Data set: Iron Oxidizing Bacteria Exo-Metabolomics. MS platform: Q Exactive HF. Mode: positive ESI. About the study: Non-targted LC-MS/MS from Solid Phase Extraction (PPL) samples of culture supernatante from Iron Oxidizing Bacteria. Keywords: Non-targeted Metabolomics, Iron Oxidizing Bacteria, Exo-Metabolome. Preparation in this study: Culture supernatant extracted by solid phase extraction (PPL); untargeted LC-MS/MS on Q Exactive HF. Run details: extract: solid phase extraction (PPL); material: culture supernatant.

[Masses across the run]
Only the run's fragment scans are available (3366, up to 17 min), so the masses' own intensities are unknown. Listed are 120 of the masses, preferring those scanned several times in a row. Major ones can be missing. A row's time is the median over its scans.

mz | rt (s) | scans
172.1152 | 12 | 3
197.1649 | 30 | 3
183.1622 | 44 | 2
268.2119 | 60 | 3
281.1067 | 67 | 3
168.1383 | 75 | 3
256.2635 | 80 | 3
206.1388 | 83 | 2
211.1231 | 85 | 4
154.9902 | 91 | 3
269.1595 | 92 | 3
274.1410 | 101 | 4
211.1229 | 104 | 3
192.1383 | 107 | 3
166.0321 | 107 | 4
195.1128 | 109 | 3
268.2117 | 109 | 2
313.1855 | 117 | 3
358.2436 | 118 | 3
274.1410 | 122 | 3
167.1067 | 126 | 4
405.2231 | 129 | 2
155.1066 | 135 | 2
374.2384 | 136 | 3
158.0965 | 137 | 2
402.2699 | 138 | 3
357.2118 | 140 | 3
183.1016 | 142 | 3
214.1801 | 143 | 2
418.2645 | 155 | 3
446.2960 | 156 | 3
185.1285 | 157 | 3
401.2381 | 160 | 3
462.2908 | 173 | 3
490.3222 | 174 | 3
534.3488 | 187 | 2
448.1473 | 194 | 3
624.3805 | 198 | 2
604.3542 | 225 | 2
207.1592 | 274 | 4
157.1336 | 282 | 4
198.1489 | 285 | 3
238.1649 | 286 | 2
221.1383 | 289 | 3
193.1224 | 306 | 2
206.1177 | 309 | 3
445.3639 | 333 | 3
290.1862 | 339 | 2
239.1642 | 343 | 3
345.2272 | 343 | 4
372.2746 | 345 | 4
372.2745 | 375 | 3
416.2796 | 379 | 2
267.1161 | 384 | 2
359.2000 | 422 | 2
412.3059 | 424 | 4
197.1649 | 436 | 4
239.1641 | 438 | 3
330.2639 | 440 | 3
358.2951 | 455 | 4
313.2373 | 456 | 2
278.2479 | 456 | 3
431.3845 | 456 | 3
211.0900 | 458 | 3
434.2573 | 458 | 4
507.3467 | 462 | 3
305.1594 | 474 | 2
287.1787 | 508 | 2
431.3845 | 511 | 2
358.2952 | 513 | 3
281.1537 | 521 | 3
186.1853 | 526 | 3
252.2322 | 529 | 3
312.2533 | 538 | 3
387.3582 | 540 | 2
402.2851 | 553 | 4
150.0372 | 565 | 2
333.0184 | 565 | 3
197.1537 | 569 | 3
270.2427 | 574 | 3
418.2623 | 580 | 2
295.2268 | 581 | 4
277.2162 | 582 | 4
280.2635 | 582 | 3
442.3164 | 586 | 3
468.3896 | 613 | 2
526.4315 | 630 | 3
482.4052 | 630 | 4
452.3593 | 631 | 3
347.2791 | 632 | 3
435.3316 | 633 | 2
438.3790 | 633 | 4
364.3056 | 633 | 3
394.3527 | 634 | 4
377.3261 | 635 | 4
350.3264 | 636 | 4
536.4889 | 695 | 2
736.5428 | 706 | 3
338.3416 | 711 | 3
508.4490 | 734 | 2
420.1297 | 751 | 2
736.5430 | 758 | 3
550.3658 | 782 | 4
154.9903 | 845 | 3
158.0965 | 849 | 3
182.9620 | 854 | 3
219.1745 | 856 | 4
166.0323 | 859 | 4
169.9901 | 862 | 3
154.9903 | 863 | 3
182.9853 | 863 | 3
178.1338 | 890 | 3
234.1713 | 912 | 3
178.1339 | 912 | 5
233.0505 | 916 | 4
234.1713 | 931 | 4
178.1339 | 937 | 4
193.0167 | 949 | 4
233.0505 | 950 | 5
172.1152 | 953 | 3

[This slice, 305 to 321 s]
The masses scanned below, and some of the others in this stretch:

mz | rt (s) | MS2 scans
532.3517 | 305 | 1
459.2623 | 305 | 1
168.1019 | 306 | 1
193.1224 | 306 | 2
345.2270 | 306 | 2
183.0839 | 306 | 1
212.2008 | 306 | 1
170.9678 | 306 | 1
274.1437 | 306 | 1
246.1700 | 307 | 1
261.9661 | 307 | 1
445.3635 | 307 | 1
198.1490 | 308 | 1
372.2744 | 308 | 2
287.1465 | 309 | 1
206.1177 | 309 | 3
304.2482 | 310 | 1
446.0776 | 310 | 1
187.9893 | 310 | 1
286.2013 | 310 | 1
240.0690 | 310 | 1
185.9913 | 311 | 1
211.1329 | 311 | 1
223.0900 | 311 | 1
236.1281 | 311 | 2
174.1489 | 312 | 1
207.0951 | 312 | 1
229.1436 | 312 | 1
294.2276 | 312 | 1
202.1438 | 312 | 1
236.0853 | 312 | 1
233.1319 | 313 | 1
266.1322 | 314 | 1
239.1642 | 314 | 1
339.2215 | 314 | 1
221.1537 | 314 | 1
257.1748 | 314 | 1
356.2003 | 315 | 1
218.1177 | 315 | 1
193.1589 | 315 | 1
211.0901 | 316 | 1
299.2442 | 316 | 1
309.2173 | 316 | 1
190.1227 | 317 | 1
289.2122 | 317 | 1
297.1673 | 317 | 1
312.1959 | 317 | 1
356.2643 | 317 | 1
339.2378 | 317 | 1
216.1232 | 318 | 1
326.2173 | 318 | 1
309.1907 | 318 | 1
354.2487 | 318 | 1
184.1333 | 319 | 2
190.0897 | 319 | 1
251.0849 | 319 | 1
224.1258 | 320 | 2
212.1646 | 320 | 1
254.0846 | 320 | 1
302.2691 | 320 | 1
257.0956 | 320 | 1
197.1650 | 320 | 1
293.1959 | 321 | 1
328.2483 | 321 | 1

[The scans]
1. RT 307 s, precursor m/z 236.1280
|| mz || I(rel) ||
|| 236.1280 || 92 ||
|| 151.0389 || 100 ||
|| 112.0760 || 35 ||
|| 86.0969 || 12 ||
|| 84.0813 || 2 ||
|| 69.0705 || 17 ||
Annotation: Assigned product ions: 151.0389 C8H7O3+, 112.0760 C6H10NO+, 86.0969 C5H12N+, 69.0705 C5H9+. C13H18NO3+; most likely C13H17NO3 as [M+H]+. No structure assigned. Class: Piperidines.
Candidates for C13H17NO3 [M+H]+, with the chance of each:
(4-hydroxy-3-methoxyphenyl)-piperidin-1-ylmethanone, COc1cc(C(=O)N2CCCCC2)ccc1O (in silico) 0.19
other 0.81

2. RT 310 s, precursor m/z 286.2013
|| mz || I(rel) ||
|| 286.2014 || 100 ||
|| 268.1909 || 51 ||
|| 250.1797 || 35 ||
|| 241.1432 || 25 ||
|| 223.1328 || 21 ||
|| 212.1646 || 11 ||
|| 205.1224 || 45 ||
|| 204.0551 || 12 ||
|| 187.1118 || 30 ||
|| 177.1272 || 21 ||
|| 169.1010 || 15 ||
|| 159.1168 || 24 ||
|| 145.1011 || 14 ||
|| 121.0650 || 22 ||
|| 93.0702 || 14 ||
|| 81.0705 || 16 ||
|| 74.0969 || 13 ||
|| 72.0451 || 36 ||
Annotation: Fragments: 268.1909 C15H26NO3+, 205.1224 C13H17O2+. Composition C15H28NO4+; not identified further.

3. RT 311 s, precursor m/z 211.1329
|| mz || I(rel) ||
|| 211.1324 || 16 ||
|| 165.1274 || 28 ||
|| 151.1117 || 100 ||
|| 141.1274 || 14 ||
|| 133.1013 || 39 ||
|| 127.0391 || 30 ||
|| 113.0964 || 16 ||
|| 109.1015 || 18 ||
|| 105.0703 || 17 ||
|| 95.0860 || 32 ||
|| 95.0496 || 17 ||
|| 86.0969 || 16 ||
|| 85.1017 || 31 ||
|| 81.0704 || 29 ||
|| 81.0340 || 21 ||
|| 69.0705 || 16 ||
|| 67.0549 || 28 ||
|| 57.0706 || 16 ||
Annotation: Losses from the precursor: CH2O2 to 165.1274, C2H4O2 to 151.1117. Low-mass fragments fit 151.1117 C10H15O+, 133.1013 C10H13+, 127.0391 C6H7O3+, 95.0860 C7H11+, 85.1017 C6H13+. No formula scored well. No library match.

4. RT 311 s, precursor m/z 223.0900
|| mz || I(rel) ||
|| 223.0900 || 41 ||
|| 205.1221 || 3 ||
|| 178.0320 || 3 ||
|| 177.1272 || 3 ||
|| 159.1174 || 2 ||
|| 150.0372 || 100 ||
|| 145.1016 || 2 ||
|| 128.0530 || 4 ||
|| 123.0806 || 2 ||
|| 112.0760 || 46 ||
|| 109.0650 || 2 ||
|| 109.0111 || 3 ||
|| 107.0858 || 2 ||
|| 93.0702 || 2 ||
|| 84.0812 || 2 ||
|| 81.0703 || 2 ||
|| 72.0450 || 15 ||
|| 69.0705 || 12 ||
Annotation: Composition C11H15N2OS+; not identified further.

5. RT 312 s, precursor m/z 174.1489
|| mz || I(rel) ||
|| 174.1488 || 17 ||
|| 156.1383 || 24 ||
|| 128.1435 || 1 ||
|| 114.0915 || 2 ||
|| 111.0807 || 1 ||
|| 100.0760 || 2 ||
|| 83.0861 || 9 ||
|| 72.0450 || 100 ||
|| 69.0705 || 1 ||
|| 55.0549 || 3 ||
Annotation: C9H20NO2+; most likely C9H19NO2 as [M+H]+. No structure assigned.

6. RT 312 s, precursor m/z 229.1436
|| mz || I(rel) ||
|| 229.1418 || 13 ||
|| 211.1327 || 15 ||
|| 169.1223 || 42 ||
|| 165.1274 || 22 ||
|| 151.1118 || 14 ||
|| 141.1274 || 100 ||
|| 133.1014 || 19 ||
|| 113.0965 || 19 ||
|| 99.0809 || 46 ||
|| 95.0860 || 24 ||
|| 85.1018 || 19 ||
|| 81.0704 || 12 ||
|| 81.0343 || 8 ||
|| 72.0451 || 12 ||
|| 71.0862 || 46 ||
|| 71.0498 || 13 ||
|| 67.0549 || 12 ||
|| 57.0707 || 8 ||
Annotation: Composition C12H21O4+; not identified further.

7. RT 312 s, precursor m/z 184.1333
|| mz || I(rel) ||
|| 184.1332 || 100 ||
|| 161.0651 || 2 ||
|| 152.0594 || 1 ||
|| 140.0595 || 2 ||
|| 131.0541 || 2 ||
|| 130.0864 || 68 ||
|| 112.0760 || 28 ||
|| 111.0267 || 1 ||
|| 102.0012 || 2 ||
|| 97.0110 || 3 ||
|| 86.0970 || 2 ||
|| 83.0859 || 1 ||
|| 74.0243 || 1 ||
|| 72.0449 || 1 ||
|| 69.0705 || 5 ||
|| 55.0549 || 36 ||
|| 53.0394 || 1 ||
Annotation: Composition C10H18NO2+; not identified further.

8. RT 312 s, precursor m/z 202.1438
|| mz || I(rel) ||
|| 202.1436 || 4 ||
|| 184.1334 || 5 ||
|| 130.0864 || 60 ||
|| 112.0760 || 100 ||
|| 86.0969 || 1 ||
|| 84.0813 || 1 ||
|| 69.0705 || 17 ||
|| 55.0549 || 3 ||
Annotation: Composition C10H20NO3+; not identified further. Class: Piperidines.

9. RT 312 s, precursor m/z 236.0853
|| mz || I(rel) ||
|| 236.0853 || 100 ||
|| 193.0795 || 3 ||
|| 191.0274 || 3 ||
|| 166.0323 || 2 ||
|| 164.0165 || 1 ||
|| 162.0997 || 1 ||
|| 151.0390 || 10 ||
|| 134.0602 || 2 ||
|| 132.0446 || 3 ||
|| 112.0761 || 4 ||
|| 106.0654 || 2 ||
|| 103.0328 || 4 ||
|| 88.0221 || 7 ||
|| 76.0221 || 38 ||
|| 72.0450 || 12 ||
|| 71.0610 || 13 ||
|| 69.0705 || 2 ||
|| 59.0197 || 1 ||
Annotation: C11H14N3OS+; most likely C11H13N3OS as [M+H]+. No structure assigned. Class: Benzene and substituted derivatives.

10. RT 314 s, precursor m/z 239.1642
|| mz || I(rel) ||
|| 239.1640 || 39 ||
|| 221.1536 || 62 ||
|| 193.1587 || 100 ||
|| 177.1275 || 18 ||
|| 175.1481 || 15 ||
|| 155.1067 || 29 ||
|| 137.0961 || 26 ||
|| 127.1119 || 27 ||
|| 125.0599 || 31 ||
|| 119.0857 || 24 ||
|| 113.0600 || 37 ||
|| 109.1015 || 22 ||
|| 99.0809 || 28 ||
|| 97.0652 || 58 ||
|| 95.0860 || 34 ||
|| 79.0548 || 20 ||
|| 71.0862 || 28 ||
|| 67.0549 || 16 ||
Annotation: Assigned ions: 221.1536 C14H21O2+, 193.1587 C13H21O+, 97.0652 C6H9O+. Composition C14H23O3+; not identified further.
Candidates for C14H22O3 [M+H]+, with the chance of each:
3,4-Dimethyl-5-pentyl-2-furanpropanoic acid, CCCCCc1oc(CCC(=O)O)c(C)c1C 0.07
other 0.93

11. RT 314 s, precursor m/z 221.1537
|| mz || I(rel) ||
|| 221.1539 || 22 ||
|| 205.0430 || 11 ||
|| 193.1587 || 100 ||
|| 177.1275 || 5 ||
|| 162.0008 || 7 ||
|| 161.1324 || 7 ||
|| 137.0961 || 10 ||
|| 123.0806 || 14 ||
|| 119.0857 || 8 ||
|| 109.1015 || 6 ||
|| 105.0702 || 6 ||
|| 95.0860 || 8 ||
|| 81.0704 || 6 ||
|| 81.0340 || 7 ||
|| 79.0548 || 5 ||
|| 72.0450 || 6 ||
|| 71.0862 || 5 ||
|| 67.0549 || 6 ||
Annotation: Peaks explained: 193.1587 C13H21O+, 123.0806 C8H11O+. Composition C14H21O2+; not identified further.

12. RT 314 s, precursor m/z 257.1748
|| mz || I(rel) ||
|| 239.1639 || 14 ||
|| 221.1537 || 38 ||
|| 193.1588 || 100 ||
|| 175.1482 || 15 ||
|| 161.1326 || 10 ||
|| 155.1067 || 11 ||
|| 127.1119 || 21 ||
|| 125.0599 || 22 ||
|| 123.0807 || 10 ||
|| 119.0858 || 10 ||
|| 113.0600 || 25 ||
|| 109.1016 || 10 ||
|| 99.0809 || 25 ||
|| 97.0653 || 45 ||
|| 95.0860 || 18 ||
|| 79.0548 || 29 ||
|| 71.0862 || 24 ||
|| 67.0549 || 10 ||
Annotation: C14H25O4+; most likely C14H24O4 as [M+H]+. No structure assigned.

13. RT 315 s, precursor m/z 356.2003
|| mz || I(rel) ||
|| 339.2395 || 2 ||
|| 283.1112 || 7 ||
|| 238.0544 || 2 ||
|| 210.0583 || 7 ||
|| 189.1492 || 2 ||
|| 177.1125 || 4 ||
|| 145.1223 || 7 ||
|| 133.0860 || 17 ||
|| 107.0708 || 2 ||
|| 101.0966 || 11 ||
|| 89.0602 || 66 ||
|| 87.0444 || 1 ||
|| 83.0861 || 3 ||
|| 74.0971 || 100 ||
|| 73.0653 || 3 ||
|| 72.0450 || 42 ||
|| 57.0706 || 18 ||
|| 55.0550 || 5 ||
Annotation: Low-mass fragments fit 133.0860 C6H13O3+, 101.0966 C6H13O+, 89.0602 C4H9O2+, 74.0971 C4H12N+, 72.0450 C3H6NO+. Possible markers: 133.0860 (polyethylene glycol unit), 89.0602 (polyethylene glycol unit). No formula scored well. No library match.

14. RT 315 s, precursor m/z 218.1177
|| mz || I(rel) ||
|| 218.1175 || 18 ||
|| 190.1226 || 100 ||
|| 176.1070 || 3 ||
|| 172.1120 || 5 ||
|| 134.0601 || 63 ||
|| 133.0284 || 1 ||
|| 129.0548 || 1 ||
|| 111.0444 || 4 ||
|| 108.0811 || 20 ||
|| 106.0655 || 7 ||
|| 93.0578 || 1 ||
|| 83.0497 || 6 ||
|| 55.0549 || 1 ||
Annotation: Composition C13H16NO2+; not identified further.

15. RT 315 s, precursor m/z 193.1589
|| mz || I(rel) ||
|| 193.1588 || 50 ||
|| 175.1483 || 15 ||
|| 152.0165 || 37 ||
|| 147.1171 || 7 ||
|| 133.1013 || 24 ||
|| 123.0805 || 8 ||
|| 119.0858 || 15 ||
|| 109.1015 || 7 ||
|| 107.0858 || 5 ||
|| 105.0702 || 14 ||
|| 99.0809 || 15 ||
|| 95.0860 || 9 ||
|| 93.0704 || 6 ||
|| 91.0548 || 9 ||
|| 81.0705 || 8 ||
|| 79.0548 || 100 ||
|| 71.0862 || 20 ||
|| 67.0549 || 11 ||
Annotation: Assigned product ions: 133.1013 C10H13+, 79.0548 C6H7+, 71.0862 C5H11+. Composition C13H21O+; not identified further.

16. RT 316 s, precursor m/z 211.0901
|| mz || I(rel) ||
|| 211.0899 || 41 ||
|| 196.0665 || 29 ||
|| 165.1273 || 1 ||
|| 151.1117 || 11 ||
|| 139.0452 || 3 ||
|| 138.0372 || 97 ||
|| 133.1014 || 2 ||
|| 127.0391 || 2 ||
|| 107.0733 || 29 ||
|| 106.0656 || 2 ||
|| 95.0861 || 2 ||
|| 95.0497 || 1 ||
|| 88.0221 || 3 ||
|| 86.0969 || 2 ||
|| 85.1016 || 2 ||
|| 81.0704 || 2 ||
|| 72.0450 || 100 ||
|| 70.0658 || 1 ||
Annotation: C10H15N2OS+; most likely C10H14N2OS as [M+H]+. No structure assigned.

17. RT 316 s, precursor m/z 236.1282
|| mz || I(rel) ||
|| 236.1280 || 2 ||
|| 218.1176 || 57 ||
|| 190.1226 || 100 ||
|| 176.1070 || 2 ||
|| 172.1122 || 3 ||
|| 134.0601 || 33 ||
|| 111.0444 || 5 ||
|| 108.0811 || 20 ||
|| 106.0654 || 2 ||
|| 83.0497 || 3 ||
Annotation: Losses from the precursor: H2O to 218.1176, CH2O2 to 190.1226. Fragment formulas: 218.1176 C13H16NO2+, 190.1226 C12H16NO+, 134.0601 C8H8NO+, 111.0444 C6H7O2+, 108.0811 C7H10N+. [M+H]+ of C13H17NO3; best candidate, uncertain: 6-(4-methylanilino)-6-oxohexanoic acid, Cc1ccc(NC(=O)CCCCC(=O)O)cc1.
Candidates for C13H17NO3 [M+H]+, with the chance of each:
6-(4-methylanilino)-6-oxohexanoic acid, Cc1ccc(NC(=O)CCCCC(=O)O)cc1 0.61
6-(N-methylanilino)-6-oxohexanoic acid, CN(C(=O)CCCCC(=O)O)c1ccccc1 0.09
other 0.30

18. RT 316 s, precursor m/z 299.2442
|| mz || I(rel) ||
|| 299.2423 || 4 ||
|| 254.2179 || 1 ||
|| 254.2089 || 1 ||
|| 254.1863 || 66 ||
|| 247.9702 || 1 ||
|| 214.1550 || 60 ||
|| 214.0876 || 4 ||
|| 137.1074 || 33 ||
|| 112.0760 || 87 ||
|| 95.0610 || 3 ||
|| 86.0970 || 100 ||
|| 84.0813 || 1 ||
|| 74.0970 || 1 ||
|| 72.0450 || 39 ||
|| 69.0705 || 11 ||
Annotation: Losses from the precursor: C2H7N to 254.1863. Candidate ion formulas, none certain: C15H31N4O2+, score 0.73. If right, neutral C15H30N4O2, [M+H]+. If C15H31N4O2+: assigned ions: 112.0760 C6H10NO+, 86.0970 C5H12N+. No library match.

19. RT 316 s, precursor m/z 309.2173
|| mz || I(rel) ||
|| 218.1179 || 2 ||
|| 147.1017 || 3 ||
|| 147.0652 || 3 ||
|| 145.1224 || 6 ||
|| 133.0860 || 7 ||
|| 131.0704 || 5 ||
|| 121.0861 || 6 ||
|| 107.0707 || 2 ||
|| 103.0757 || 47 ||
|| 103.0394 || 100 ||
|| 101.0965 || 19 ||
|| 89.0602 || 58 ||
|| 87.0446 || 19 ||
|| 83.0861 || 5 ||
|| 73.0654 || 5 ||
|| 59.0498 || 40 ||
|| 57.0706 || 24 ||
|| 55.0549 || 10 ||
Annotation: Low-mass fragments fit 103.0757 C5H11O2+, 103.0394 C4H7O3+, 101.0965 C6H13O+, 89.0602 C4H9O2+, 87.0446 C4H7O2+. Possible markers: 89.0602 (polyethylene glycol unit). Candidate ion formulas, none certain: C17H29N2O3+, score 0.44. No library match.

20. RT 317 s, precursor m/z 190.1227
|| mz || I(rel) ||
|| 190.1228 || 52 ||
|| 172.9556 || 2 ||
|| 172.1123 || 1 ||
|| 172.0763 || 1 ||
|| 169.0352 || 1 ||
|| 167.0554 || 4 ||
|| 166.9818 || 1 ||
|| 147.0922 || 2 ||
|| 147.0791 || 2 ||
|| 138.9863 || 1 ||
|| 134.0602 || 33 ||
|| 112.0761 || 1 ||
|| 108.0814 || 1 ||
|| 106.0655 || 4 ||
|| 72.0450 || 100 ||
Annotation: Composition C12H16NO+; not identified further. May be an in-source fragment.

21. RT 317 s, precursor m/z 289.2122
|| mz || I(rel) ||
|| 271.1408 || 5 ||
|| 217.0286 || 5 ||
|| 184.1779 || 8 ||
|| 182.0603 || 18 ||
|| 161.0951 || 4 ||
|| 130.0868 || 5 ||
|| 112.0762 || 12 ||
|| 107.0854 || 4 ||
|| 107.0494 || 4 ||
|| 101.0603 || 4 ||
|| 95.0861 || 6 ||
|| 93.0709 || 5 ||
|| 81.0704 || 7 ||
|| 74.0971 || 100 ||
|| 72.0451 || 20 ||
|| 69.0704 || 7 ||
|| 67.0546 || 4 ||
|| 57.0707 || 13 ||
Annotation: Assigned product ions: 112.0762 C6H10NO+, 81.0704 C6H9+, 74.0971 C4H12N+, 72.0451 C3H6NO+, 69.0704 C5H9+, 57.0707 C4H9+. Best ion formula, uncertain: C14H29N2O4+.

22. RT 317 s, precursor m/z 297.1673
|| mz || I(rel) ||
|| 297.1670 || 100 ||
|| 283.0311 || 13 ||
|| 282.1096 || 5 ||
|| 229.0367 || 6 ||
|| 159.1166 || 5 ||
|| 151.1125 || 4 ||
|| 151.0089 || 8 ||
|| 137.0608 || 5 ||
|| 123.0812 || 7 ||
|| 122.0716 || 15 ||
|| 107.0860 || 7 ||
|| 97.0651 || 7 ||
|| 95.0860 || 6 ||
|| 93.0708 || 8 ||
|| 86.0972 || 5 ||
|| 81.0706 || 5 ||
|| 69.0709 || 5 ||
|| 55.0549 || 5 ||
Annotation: Low-mass fragments fit 122.0716 C6H8N3+, 107.0860 C8H11+, 97.0651 C6H9O+, 95.0860 C7H11+. No formula scored well. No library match.

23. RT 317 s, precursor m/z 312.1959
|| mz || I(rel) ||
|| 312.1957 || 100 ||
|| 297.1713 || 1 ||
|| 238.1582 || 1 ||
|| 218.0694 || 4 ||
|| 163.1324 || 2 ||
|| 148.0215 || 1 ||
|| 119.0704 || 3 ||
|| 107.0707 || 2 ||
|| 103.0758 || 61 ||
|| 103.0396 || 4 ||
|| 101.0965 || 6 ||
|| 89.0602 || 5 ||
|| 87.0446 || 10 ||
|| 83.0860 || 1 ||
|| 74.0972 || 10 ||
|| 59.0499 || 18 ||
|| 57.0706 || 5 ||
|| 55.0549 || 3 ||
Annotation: Best ion formula, uncertain: C20H26NO2+.

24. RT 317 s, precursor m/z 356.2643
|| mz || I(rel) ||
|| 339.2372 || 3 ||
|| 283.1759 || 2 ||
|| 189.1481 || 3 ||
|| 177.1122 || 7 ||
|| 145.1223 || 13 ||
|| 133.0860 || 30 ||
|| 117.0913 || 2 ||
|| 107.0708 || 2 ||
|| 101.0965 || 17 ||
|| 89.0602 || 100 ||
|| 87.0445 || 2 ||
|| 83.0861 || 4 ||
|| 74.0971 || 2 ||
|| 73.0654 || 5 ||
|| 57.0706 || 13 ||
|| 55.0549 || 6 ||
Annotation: [M+NH4]+ of C16H34O7; best candidate, uncertain: CCCCOCCOCCOCCOCCOCCOCCO. Class: Organooxygen compounds.
Candidates for C16H34O7 [M+NH4]+, with the chance of each:
CCCCOCCOCCOCCOCCOCCOCCO 0.69
other 0.31

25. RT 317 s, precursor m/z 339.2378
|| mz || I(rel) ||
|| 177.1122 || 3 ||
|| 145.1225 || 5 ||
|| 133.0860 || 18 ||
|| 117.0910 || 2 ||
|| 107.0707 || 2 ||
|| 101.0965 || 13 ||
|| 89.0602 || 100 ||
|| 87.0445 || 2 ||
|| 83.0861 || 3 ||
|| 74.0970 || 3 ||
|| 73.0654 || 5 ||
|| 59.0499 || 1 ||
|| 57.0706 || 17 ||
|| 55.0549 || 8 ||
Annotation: Comes out with scan 24, and the two masses fit one molecule, C16H34O7, as [M+NH4]+ there and [M+H]+ here. Assigned product ions: 145.1225 C8H17O2+, 133.0860 C6H13O3+, 101.0965 C6H13O+, 89.0602 C4H9O2+, 57.0706 C4H9+, 55.0549 C4H7+. [M+H]+ of C16H34O7; best candidate, uncertain: CCCCOCCOCCOCCOCCOCCOCCO. Class: Organooxygen compounds.
Candidates for C16H34O7 [M+H]+, with the chance of each:
CCCCOCCOCCOCCOCCOCCOCCO 0.65
CCC(C)C(O)COCCOCCOCCOCCOCCO 0.04
other 0.31

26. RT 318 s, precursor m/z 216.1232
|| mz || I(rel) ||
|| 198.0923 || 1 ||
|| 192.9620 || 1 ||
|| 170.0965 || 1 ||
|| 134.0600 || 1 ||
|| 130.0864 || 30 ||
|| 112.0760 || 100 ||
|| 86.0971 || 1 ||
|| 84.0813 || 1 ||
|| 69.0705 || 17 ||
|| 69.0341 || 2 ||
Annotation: Fragments: 130.0864 C6H12NO2+, 112.0760 C6H10NO+, 69.0705 C5H9+. Composition C10H18NO4+; not identified further. Class: Piperidines.

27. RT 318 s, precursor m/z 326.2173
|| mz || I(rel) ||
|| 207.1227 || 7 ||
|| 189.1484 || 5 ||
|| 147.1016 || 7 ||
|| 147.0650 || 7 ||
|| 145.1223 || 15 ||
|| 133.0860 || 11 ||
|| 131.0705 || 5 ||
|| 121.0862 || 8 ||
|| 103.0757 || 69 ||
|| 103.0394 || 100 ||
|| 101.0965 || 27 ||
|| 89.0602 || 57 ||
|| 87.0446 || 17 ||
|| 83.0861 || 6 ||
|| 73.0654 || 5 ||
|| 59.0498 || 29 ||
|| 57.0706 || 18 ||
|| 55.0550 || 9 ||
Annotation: Fragment formulas: 103.0757 C5H11O2+, 103.0394 C4H7O3+. C14H32NO7+; most likely C14H28O7 as [M+NH4]+. No structure assigned.
Candidates for C14H28O7 [M+NH4]+, with the chance of each:
2-[2-[2-[2-(2-butoxyethoxy)ethoxy]ethoxy]ethoxy]acetic acid, CCCCOCCOCCOCCOCCOCC(=O)O 0.46
other 0.54

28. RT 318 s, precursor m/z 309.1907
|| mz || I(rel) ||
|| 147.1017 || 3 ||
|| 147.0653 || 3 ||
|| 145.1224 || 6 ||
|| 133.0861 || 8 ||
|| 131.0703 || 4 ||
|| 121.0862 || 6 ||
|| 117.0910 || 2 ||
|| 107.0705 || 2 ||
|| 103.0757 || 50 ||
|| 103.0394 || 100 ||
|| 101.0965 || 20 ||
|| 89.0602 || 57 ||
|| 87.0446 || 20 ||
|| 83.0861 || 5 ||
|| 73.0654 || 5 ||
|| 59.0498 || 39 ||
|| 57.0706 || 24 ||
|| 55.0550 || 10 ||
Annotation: Elutes with scan 27, and together they fit one molecule, C14H28O7, as [M+NH4]+ there and [M+H]+ here. So this ion is probably C14H29O7+.
Candidates for C14H28O7 [M+H]+, with the chance of each:
2-[2-[2-[2-(2-butoxyethoxy)ethoxy]ethoxy]ethoxy]acetic acid, CCCCOCCOCCOCCOCCOCC(=O)O 0.41
other 0.59

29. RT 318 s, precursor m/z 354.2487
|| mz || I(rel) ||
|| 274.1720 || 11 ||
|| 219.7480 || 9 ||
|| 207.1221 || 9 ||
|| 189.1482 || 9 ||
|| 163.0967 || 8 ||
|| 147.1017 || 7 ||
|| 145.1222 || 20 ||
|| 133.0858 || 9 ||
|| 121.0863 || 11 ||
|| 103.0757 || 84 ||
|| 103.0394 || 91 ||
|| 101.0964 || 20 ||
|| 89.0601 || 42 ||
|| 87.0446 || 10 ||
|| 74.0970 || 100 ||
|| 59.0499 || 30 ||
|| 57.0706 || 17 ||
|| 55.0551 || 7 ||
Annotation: Composition C16H36NO7+; not identified further.

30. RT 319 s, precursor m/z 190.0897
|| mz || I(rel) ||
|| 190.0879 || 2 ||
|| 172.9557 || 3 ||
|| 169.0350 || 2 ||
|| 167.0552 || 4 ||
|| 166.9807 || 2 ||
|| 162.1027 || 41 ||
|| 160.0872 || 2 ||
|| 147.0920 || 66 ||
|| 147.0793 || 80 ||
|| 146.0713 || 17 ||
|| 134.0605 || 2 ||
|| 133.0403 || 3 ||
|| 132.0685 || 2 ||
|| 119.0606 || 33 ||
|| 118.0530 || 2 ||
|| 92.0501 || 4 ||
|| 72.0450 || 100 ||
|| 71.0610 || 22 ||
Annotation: Best ion formula, uncertain: C8H16NO2S+. Some main peaks are unassigned, so the spectrum may be mixed.

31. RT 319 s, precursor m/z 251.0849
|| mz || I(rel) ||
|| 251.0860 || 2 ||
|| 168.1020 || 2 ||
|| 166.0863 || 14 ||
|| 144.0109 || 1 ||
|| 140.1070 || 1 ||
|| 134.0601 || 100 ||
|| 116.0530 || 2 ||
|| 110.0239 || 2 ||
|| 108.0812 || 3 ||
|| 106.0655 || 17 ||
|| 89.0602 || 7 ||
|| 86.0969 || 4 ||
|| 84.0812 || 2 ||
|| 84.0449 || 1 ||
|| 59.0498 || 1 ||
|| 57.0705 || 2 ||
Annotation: C12H15N2O2S+; most likely C12H14N2O2S as [M+H]+. No structure assigned.
Candidates for C12H14N2O2S [M+H]+, with the chance of each:
CN(C(=O)NC1CCSC1=O)c1ccccc1 (in silico) 0.17
other 0.83

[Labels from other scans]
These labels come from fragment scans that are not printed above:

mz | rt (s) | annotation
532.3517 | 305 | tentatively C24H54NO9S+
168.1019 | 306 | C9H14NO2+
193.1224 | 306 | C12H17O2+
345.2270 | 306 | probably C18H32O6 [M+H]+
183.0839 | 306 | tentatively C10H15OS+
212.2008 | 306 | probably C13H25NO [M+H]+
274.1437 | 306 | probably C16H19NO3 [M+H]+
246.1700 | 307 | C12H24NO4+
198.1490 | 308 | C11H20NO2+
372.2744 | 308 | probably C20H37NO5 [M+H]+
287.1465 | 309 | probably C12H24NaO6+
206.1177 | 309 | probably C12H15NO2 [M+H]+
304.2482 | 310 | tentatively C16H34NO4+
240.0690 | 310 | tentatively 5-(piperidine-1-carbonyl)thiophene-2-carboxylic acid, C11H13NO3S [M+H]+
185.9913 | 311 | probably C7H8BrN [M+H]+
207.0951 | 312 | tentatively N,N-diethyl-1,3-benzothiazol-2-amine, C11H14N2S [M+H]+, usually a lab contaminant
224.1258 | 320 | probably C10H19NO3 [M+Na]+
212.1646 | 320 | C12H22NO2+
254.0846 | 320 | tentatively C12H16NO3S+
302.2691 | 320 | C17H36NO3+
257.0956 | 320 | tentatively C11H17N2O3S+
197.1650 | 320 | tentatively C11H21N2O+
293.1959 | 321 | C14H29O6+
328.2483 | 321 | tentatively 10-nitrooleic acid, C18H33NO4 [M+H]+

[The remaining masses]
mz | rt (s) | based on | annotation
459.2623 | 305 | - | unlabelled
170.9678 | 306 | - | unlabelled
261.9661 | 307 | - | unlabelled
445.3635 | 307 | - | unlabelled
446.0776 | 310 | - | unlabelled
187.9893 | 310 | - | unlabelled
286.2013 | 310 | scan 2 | C15H28NO4+
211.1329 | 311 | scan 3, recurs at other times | unlabelled (perhaps background, or a peak's tail)
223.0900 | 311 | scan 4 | C11H15N2OS+
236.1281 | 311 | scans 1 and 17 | tentatively 6-(4-methylanilino)-6-oxohexanoic acid, C13H17NO3 [M+H]+
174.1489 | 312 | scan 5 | probably C9H19NO2 [M+H]+
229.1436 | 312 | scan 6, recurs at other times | C12H21O4+ (perhaps background, or a peak's tail)
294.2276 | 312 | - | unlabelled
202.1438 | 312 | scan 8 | C10H20NO3+
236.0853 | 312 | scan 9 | probably C11H13N3OS [M+H]+
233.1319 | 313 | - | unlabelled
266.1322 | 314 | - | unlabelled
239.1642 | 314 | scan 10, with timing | probably [M+H-H2O]+ of the molecule that gives 257.1748 (C14H24O4)
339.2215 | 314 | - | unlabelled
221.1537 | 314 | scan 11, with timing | probably [M+H-2H2O]+ of the molecule that gives 257.1748 (C14H24O4)
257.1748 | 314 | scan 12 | probably C14H24O4 [M+H]+
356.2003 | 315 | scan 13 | unlabelled
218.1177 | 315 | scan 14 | C13H16NO2+
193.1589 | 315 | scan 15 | C13H21O+
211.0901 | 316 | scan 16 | probably C10H14N2OS [M+H]+
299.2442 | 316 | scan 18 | unlabelled
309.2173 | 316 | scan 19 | unlabelled
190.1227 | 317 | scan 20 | C12H16NO+
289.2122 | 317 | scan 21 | tentatively C14H29N2O4+
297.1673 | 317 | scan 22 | unlabelled
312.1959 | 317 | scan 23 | tentatively C20H26NO2+
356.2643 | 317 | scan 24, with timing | probably [M+NH4]+ of the molecule that gives 339.2378 (tentatively CCCCOCCOCCOCCOCCOCCOCCO), usually a lab contaminant
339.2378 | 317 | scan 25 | tentatively CCCCOCCOCCOCCOCCOCCOCCO, C16H34O7 [M+H]+, usually a lab contaminant
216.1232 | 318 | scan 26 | C10H18NO4+
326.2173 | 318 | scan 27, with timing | probably [M+NH4]+ of the molecule that gives 309.1907 (C14H28O7)
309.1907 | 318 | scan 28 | probably C14H28O7 [M+H]+
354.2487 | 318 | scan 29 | C16H36NO7+
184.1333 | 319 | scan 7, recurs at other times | C10H18NO2+ (perhaps background, or a peak's tail)
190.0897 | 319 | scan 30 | tentatively C8H16NO2S+ (the spectrum may be mixed)
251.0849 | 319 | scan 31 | probably C12H14N2O2S [M+H]+

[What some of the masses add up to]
- At 314 s, 3 masses probably come from one molecule, C14H24O4: 257.1748 [M+H]+, 239.1642 [M+H-H2O]+ and 221.1537 [M+H-2H2O]+.
- At 317 s, 2 masses probably come from one molecule, tentatively CCCCOCCOCCOCCOCCOCCOCCO (C16H34O7), usually a lab contaminant: 339.2378 [M+H]+ and 356.2643 [M+NH4]+.
- At 318 s, 2 masses probably come from one molecule, C14H28O7: 309.1907 [M+H]+ and 326.2173 [M+NH4]+.